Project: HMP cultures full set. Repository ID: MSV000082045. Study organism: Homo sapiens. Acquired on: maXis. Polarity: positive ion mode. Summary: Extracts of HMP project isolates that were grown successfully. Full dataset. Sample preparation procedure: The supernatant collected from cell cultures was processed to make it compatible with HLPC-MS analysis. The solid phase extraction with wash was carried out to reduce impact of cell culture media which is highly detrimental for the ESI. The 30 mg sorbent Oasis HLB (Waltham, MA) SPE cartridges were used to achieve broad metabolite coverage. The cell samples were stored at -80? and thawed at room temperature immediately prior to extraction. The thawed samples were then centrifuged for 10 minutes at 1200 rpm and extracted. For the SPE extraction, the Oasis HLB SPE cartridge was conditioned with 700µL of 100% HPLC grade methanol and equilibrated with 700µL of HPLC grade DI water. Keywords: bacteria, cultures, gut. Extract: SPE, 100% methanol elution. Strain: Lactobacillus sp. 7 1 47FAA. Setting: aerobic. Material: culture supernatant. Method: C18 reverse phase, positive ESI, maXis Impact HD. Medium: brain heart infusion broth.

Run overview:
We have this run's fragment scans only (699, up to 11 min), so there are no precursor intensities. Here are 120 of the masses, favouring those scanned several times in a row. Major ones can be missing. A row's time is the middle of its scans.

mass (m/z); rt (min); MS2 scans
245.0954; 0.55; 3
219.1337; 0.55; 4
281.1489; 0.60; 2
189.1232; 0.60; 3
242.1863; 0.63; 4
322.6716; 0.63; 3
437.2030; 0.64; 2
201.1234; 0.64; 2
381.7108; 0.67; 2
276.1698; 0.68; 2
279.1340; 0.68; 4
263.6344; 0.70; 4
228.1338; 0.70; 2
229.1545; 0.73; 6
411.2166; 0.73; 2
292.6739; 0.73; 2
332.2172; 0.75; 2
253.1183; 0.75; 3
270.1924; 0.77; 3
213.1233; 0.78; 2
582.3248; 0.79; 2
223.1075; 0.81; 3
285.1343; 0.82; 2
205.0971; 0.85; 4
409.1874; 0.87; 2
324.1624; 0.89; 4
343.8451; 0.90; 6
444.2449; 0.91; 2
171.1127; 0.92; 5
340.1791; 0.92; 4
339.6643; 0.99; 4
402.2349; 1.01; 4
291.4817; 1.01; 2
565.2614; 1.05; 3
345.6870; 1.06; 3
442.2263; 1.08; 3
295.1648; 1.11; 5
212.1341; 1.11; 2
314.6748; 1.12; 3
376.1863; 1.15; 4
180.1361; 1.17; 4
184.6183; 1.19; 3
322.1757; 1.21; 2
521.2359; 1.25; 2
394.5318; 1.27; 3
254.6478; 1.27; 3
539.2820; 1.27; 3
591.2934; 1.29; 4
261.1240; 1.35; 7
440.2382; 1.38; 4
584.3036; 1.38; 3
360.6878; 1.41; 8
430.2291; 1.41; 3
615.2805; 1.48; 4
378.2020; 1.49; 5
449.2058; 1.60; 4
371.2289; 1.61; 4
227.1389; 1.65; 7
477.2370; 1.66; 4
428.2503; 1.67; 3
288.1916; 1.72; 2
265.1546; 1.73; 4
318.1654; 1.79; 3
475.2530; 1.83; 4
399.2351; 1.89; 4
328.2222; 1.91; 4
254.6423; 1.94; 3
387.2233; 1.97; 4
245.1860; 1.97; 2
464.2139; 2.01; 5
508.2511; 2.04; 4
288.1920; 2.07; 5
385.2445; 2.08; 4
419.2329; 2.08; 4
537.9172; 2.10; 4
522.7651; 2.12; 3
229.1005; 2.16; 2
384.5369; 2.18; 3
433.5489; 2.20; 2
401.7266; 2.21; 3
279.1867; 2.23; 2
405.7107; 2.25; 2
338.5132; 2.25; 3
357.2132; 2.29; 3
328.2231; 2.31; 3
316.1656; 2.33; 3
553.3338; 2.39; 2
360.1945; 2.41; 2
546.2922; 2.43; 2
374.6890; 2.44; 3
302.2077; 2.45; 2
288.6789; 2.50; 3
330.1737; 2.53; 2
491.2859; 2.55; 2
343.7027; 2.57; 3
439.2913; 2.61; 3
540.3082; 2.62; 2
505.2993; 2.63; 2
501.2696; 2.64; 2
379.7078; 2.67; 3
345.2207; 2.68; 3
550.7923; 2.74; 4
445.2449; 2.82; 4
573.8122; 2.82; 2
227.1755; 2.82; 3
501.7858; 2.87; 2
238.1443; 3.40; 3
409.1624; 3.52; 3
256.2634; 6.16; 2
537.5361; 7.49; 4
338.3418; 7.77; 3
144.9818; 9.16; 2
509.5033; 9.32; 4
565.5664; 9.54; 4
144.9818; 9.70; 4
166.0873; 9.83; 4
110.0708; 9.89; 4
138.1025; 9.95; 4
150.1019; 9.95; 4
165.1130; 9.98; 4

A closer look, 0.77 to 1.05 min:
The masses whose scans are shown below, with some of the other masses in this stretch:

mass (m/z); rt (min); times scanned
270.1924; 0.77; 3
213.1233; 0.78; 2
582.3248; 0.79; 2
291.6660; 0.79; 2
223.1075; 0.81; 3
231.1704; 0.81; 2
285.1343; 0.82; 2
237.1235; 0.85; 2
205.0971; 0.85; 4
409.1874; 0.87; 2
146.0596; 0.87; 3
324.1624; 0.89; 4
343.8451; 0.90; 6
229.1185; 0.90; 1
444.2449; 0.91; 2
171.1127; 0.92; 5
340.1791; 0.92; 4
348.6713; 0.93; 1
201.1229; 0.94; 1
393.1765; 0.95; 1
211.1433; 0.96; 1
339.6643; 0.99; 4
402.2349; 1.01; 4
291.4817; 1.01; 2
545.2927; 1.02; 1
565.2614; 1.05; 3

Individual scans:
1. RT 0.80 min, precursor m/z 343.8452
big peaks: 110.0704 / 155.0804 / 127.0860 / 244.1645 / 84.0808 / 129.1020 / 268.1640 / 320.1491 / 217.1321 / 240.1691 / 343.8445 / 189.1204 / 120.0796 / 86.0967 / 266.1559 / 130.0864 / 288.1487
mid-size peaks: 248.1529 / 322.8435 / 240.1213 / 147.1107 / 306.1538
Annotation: Fragments with one fitting formula: 86.0967 C5H12N+, 84.0808 C5H10N+. Often a marker: 86.0967 (leucine or isoleucine immonium), 84.0808 (lysine or pipecolate immonium); isomers are possible.

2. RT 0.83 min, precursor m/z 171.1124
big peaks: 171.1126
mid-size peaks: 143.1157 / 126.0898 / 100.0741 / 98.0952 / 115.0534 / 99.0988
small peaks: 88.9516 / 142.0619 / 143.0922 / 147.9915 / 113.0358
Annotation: Ion formula C8H15N2O2+; adduct and structure open. A better scan would help confirm this.

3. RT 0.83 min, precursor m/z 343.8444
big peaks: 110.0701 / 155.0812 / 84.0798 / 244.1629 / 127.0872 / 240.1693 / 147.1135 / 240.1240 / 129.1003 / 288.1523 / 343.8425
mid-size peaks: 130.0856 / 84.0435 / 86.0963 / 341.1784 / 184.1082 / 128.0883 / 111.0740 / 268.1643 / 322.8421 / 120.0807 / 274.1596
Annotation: Fragments with one fitting formula: 127.0872 C6H11N2O+, 86.0963 C5H12N+, 84.0798 C5H10N+. Often a marker: 86.0963 (leucine or isoleucine immonium), 84.0798 (lysine or pipecolate immonium); isomers are possible.

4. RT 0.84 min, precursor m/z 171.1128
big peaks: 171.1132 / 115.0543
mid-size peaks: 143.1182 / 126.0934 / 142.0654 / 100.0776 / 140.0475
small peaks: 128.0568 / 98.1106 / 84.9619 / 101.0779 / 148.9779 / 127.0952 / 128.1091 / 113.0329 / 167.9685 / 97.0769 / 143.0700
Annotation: Ion formula C8H15N2O2+; adduct and structure open. A better scan would help confirm this.

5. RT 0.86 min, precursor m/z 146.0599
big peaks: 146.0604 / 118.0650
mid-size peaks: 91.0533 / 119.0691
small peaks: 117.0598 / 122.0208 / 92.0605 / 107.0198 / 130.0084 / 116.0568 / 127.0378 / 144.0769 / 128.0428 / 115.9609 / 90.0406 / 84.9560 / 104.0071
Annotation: Ion formula C9H8NO+; adduct and structure open. A better scan would help confirm this.
Annotated peaks:
  146.0604 C9H8NO+ (precursor)
  118.0650 C8H8N+ (loss of CO)
  91.0533 C7H7+ (loss of C2HNO)

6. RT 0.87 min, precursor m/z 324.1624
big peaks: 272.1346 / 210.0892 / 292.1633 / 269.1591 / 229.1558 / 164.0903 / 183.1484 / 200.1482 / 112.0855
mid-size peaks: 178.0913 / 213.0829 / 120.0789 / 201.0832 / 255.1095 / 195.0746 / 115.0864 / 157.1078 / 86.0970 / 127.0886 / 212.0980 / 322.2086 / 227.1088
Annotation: Fragments with one fitting formula: 115.0864 C5H11N2O+, 86.0970 C5H12N+.

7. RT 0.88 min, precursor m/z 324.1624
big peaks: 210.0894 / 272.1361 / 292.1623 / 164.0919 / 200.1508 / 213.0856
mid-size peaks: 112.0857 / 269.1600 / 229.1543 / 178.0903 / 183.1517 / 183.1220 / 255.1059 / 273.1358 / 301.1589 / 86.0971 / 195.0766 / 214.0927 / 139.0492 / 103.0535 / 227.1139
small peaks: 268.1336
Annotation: Fragments with one fitting formula: 103.0535 C8H7+, 86.0971 C5H12N+.

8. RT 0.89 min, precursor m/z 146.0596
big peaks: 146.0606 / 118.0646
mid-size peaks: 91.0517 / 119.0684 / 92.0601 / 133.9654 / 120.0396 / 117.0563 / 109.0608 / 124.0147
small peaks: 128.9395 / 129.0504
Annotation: Ion formula C9H8NO+; adduct and structure open. A better scan would help confirm this.
Annotated peaks:
  146.0606 C9H8NO+ (precursor)
  118.0646 C8H8N+ (loss of CO)

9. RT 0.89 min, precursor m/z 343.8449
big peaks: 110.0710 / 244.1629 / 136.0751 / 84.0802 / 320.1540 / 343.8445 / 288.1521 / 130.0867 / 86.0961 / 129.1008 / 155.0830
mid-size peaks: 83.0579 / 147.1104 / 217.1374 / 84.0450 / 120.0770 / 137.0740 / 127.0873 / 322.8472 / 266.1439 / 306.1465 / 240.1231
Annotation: Fragments with one fitting formula: 130.0867 C6H12NO2+, 127.0873 C6H11N2O+, 86.0961 C5H12N+, 84.0802 C5H10N+, 84.0450 C4H6NO+. Often a marker: 86.0961 (leucine or isoleucine immonium), 84.0802 (lysine or pipecolate immonium), 84.0450 (glutamate or glutamine fragment); isomers are possible.

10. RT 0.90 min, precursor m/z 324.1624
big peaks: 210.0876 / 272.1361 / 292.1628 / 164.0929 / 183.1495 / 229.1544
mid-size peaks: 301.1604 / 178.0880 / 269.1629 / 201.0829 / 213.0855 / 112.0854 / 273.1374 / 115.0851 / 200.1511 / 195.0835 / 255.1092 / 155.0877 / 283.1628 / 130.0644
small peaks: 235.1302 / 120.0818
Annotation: Fragments with one fitting formula: 130.0644 C9H8N+, 115.0851 C5H11N2O+.

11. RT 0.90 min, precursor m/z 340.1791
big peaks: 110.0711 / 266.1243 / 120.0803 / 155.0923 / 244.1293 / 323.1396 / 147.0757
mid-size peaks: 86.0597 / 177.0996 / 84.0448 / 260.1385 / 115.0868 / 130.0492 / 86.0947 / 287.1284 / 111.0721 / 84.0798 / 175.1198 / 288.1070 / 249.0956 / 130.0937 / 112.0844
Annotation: Tentatively Alogliptin, Cn1c(=O)cc(N2CCCC(N)C2)n(Cc2ccccc2C#N)c1=O or a related isomer (C18H21N5O2, [M+H]+). A better scan would help confirm this.
Annotated peaks:
  287.1284 C18H15N4+ (loss of 2 H2O + NH3)
  260.1385 C14H18N3O2+ (loss of C4H4N2)
  177.0996 C8H11N5+•
  175.1198 C6H15N4O2+
  155.0923 C6H11N4O+
  115.0868 C5H11N2O+
  110.0711 C5H8N3+
  86.0597 C4H8NO+
  84.0798 C5H10N+
  84.0448 C4H6NO+
Possible structures for C18H21N5O2 [M+H]+ (probability):
  Alogliptin, Cn1c(=O)cc(N2CCCC(N)C2)n(Cc2ccccc2C#N)c1=O (0.33)
  none of these (0.67)

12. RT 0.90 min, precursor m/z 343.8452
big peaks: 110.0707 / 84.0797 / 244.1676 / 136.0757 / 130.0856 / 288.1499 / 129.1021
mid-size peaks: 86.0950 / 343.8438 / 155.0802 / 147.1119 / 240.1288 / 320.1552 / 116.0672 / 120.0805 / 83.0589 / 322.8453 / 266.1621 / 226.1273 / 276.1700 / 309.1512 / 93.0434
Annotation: Fragments with one fitting formula: 86.0950 C5H12N+, 84.0797 C5H10N+. Often a marker: 86.0950 (leucine or isoleucine immonium), 84.0797 (lysine or pipecolate immonium); isomers are possible.

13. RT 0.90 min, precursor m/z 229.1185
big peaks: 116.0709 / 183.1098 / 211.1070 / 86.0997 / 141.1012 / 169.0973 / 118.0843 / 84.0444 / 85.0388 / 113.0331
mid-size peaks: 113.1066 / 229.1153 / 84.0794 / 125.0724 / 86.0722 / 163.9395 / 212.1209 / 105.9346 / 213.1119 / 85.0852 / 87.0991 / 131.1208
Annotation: Likely formula C10H16N2O4 ([M+H]+, ion C10H17N2O4+).
Annotated peaks:
  229.1153 C10H17N2O4+ (precursor)
  211.1070 C10H15N2O3+ (loss of H2O)
  169.0973 C8H13N2O2+ (loss of C2H4O2)
  141.1012 C7H13N2O+ (loss of C3H4O3)
  116.0709 C5H10NO2+
  113.1066 C6H13N2+
  113.0331 C4H5N2O2+
  85.0388 C3H5N2O+
  84.0794 C5H10N+
  84.0444 C4H6NO+
Possible structures for C10H16N2O4 [M+H]+ (probability):
  Pyroglutamylvaline, CC(C)C(NC(=O)C1CCC(=O)N1)C(=O)O (0.14)
  CC(C)CC1NC(=O)C(CC(=O)O)NC1=O (0.03)
  none of these (0.83)

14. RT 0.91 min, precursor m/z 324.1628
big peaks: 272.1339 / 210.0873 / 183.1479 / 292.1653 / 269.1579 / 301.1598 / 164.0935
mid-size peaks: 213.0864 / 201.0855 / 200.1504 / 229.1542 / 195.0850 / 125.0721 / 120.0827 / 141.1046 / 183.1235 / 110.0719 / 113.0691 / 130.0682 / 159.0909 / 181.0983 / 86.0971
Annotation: Fragments with one fitting formula: 86.0971 C5H12N+.

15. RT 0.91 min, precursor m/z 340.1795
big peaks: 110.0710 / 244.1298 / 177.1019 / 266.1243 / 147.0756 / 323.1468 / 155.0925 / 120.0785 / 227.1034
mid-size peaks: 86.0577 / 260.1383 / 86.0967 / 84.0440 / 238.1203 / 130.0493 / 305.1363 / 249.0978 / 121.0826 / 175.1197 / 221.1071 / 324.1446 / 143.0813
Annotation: Tentatively Alogliptin, Cn1c(=O)cc(N2CCCC(N)C2)n(Cc2ccccc2C#N)c1=O or a related isomer (C18H21N5O2, [M+H]+). A better scan would help confirm this.
Annotated peaks:
  324.1446 C17H18N5O2+ (loss of CH4)
  260.1383 C14H18N3O2+ (loss of C4H4N2)
  244.1298 C13H16N4O+•
  227.1034 C13H13N3O+•
  221.1071 C15H13N2+
  177.1019 C10H13N2O+
  175.1197 C6H15N4O2+
  155.0925 C6H11N4O+
  143.0813 C6H11N2O2+
  110.0710 C5H8N3+
  86.0967 C5H12N+
  84.0440 C4H6NO+
Possible structures for C18H21N5O2 [M+H]+ (probability):
  Alogliptin, Cn1c(=O)cc(N2CCCC(N)C2)n(Cc2ccccc2C#N)c1=O (0.31)
  none of these (0.69)

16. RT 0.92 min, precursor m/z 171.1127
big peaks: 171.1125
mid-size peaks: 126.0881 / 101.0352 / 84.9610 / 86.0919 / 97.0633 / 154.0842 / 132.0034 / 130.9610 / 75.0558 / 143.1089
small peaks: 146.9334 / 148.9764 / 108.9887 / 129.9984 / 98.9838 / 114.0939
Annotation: Ion formula C8H15N2O2+; adduct and structure open.

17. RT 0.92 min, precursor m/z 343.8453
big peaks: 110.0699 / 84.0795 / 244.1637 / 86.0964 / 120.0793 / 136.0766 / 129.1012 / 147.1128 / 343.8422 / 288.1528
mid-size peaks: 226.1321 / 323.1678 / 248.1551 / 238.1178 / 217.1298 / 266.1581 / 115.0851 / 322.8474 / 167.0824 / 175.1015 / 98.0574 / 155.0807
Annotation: Fragments with one fitting formula: 115.0851 C5H11N2O+, 86.0964 C5H12N+, 84.0795 C5H10N+. Often a marker: 86.0964 (leucine or isoleucine immonium), 84.0795 (lysine or pipecolate immonium); isomers are possible.

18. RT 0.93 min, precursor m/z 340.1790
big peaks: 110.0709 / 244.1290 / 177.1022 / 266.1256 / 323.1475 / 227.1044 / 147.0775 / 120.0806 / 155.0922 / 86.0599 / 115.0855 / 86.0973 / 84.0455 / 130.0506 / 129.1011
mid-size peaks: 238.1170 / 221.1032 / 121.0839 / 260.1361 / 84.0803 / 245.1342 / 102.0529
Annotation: Tentatively Alogliptin, Cn1c(=O)cc(N2CCCC(N)C2)n(Cc2ccccc2C#N)c1=O or a related isomer (C18H21N5O2, [M+H]+). A better scan would help confirm this.
Annotated peaks:
  323.1475 C18H19N4O2+ (loss of NH3)
  221.1032 C10H13N4O2+
  177.1022 C10H13N2O+
  155.0922 C6H11N4O+
  147.0775 C8H9N3+•
  129.1011 C6H13N2O+
  115.0855 C5H11N2O+
  110.0709 C5H8N3+
  86.0973 C5H12N+
  86.0599 C4H8NO+
  84.0803 C5H10N+
Possible structures for C18H21N5O2 [M+H]+ (probability):
  Alogliptin, Cn1c(=O)cc(N2CCCC(N)C2)n(Cc2ccccc2C#N)c1=O (0.36)
  none of these (0.64)

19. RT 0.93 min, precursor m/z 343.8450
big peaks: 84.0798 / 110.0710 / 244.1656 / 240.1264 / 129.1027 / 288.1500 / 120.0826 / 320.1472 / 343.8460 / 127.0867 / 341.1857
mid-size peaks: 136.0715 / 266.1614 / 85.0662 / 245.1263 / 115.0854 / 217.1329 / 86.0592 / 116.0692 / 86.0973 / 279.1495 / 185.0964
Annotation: Fragments with one fitting formula: 129.1027 C6H13N2O+, 116.0692 C5H10NO2+, 115.0854 C5H11N2O+, 86.0973 C5H12N+, 86.0592 C4H8NO+, 84.0798 C5H10N+. Often a marker: 86.0973 (leucine or isoleucine immonium), 84.0798 (lysine or pipecolate immonium); isomers are possible.

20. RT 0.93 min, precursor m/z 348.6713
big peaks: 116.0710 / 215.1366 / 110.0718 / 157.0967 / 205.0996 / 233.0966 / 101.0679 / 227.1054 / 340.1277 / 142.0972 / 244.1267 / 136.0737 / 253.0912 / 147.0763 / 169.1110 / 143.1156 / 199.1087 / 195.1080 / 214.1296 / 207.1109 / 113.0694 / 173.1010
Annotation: Fragments with one fitting formula: 116.0710 C5H10NO2+.

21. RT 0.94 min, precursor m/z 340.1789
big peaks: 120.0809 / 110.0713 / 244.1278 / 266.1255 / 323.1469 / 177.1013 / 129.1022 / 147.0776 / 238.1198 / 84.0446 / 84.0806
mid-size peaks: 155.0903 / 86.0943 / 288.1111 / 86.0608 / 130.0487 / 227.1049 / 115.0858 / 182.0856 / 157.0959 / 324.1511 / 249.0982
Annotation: Tentatively Alogliptin, Cn1c(=O)cc(N2CCCC(N)C2)n(Cc2ccccc2C#N)c1=O or a related isomer (C18H21N5O2, [M+H]+). A better scan would help confirm this.
Annotated peaks:
  238.1198 C14H14N4+•
  177.1013 C10H13N2O+
  157.0959 C7H13N2O2+
  147.0776 C8H9N3+•
  129.1022 C6H13N2O+
  115.0858 C5H11N2O+
  110.0713 C5H8N3+
  86.0608 C4H8NO+
  84.0806 C5H10N+
  84.0446 C4H6NO+
Possible structures for C18H21N5O2 [M+H]+ (probability):
  Alogliptin, Cn1c(=O)cc(N2CCCC(N)C2)n(Cc2ccccc2C#N)c1=O (0.31)
  none of these (0.69)

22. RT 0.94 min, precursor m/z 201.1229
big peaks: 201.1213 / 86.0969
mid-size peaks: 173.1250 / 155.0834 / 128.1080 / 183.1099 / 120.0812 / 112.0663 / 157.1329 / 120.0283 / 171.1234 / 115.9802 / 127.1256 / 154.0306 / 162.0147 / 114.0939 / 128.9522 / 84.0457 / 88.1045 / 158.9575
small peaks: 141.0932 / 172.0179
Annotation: Likely formula C9H16N2O3 ([M+H]+, ion C9H17N2O3+).

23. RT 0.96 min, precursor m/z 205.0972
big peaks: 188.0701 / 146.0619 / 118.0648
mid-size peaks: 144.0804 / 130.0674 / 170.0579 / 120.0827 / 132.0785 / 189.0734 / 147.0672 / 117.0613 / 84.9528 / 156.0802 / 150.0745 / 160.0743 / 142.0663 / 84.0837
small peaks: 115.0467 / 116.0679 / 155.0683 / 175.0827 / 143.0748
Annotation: Likely formula C11H12N2O2 ([M+H]+, ion C11H13N2O2+). A better scan would help confirm this.
Annotated peaks:
  188.0701 C11H10NO2+ (loss of NH3)
  160.0743 C10H10NO+ (loss of CH3NO)
  144.0804 C10H10N+ (loss of CH3NO2)
  118.0648 C8H8N+ (loss of C3H5NO2)

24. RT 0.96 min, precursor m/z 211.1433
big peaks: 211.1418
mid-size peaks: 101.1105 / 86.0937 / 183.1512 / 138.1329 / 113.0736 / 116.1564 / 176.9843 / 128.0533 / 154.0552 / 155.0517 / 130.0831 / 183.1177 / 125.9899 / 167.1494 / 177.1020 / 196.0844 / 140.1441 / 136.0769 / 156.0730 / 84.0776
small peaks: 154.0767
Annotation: Ion formula C11H19N2O2+; adduct and structure open. A better scan would help confirm this.

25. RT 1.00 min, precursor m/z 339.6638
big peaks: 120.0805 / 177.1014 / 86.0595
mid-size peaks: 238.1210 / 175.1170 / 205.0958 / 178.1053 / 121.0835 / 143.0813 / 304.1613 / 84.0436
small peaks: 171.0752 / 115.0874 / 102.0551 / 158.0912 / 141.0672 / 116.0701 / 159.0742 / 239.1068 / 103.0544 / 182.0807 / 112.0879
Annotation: Fragments with one fitting formula: 86.0595 C4H8NO+.

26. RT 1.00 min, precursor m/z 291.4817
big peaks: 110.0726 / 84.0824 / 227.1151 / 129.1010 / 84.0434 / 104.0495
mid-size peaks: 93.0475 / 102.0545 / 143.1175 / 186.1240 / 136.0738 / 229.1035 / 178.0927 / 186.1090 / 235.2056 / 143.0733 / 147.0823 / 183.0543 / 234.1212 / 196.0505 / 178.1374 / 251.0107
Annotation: No confident match or formula.

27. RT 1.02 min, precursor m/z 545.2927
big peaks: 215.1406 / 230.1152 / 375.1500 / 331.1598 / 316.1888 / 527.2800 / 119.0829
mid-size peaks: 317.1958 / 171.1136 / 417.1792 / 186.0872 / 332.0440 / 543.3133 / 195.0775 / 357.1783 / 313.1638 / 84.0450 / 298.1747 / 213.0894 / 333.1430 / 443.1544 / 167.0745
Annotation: Likely formula C23H40N6O9 ([M+H]+, ion C23H41N6O9+). A better scan would help confirm this.
Annotated peaks:
  527.2800 C23H39N6O8+ (loss of H2O)
  375.1500 C14H23N4O8+
  332.0440 C9H10N5O9+
  331.1598 C13H23N4O6+
  316.1888 C19H26NO3+
  313.1638 C16H25O6+
  298.1747 C14H24N3O4+
  215.1406 C13H17N3+•
  186.0872 C7H12N3O3+
  171.1136 C8H15N2O2+
  84.0450 C4H6NO+

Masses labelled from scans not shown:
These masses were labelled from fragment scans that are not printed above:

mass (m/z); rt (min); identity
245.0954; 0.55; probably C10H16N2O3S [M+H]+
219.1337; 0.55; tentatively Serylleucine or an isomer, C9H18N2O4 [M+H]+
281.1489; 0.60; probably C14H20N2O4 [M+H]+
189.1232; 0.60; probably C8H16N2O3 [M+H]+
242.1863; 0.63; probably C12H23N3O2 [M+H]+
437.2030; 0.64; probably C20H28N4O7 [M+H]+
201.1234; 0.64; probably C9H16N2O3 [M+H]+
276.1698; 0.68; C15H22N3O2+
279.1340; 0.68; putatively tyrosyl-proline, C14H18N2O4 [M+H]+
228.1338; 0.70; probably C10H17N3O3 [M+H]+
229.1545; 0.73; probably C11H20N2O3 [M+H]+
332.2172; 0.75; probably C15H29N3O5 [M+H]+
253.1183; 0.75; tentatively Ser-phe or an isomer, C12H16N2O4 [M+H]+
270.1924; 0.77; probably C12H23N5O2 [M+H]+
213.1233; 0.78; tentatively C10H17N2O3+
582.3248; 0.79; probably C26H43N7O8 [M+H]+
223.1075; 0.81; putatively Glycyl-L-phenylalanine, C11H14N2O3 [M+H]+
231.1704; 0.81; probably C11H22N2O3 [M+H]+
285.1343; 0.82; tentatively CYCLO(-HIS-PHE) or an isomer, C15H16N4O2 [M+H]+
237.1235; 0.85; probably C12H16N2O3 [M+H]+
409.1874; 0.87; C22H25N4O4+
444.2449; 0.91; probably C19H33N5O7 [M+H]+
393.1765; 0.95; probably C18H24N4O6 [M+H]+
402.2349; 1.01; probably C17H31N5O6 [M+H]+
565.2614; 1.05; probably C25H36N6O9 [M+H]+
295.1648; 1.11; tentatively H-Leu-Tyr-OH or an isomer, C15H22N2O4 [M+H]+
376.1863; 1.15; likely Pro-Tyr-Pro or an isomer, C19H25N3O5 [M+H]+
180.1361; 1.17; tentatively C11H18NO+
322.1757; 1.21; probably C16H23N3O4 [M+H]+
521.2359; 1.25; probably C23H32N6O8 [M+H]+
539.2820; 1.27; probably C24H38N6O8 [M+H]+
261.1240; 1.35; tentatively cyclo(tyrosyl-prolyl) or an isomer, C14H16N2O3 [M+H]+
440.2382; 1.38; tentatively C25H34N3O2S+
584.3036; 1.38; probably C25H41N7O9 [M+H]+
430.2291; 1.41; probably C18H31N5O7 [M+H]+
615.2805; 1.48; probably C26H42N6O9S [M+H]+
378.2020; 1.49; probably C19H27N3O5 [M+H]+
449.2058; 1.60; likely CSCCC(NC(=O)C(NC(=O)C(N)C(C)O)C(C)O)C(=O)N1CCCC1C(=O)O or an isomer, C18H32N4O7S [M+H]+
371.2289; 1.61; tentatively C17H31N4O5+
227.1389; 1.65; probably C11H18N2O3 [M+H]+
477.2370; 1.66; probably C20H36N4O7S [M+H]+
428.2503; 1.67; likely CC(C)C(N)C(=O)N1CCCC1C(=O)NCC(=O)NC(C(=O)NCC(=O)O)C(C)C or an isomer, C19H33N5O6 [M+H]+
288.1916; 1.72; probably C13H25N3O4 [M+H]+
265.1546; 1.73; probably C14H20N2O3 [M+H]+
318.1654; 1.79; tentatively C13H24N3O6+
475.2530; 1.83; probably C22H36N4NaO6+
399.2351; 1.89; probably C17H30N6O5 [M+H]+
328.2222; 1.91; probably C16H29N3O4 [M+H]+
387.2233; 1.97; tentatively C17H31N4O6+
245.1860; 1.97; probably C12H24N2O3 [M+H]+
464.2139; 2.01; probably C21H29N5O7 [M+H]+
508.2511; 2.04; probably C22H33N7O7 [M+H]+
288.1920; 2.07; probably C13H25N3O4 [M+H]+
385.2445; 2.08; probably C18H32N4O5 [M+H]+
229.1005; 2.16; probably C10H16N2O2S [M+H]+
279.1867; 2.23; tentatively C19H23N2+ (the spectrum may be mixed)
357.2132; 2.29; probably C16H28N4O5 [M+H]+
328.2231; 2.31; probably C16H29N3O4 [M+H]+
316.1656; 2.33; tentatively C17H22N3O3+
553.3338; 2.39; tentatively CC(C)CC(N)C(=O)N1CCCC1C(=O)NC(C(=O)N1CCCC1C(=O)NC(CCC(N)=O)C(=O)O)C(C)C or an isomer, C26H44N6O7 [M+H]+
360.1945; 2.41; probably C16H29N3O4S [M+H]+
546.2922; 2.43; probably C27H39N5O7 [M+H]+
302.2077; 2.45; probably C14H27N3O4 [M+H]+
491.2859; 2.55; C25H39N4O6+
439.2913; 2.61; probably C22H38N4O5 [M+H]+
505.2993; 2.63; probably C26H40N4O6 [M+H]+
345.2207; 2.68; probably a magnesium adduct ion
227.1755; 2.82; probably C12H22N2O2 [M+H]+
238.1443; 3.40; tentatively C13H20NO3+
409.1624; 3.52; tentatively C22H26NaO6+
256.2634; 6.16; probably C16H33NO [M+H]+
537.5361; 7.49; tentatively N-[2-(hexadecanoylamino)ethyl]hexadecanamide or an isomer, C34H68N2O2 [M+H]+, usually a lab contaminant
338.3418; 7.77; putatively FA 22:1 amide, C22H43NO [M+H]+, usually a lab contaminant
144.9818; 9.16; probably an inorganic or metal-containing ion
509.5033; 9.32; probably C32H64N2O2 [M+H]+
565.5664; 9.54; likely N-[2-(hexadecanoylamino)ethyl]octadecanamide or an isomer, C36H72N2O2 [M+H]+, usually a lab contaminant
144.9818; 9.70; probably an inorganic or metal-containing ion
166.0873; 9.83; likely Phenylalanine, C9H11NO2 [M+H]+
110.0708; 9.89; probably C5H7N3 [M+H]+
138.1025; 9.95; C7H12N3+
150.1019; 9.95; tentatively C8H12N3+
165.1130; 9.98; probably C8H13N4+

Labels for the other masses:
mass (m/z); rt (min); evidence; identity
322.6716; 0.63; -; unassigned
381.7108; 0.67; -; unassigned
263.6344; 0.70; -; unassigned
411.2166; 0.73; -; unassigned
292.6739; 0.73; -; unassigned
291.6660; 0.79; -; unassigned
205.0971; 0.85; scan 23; probably C11H12N2O2 [M+H]+
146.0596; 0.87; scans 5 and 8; probably C9H8NO+
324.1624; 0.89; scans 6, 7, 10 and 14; unassigned
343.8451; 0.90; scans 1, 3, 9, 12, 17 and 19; unassigned
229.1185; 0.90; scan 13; probably C10H16N2O4 [M+H]+
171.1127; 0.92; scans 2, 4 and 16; probably C8H15N2O2+
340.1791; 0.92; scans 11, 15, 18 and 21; tentatively Alogliptin or an isomer, C18H21N5O2 [M+H]+
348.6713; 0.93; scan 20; unassigned
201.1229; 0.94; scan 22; probably C9H16N2O3 [M+H]+
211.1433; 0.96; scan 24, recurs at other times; probably C11H19N2O2+ (perhaps background, or a peak's tail)
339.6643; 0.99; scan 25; unassigned
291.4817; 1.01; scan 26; unassigned
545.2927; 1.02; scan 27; probably C23H40N6O9 [M+H]+
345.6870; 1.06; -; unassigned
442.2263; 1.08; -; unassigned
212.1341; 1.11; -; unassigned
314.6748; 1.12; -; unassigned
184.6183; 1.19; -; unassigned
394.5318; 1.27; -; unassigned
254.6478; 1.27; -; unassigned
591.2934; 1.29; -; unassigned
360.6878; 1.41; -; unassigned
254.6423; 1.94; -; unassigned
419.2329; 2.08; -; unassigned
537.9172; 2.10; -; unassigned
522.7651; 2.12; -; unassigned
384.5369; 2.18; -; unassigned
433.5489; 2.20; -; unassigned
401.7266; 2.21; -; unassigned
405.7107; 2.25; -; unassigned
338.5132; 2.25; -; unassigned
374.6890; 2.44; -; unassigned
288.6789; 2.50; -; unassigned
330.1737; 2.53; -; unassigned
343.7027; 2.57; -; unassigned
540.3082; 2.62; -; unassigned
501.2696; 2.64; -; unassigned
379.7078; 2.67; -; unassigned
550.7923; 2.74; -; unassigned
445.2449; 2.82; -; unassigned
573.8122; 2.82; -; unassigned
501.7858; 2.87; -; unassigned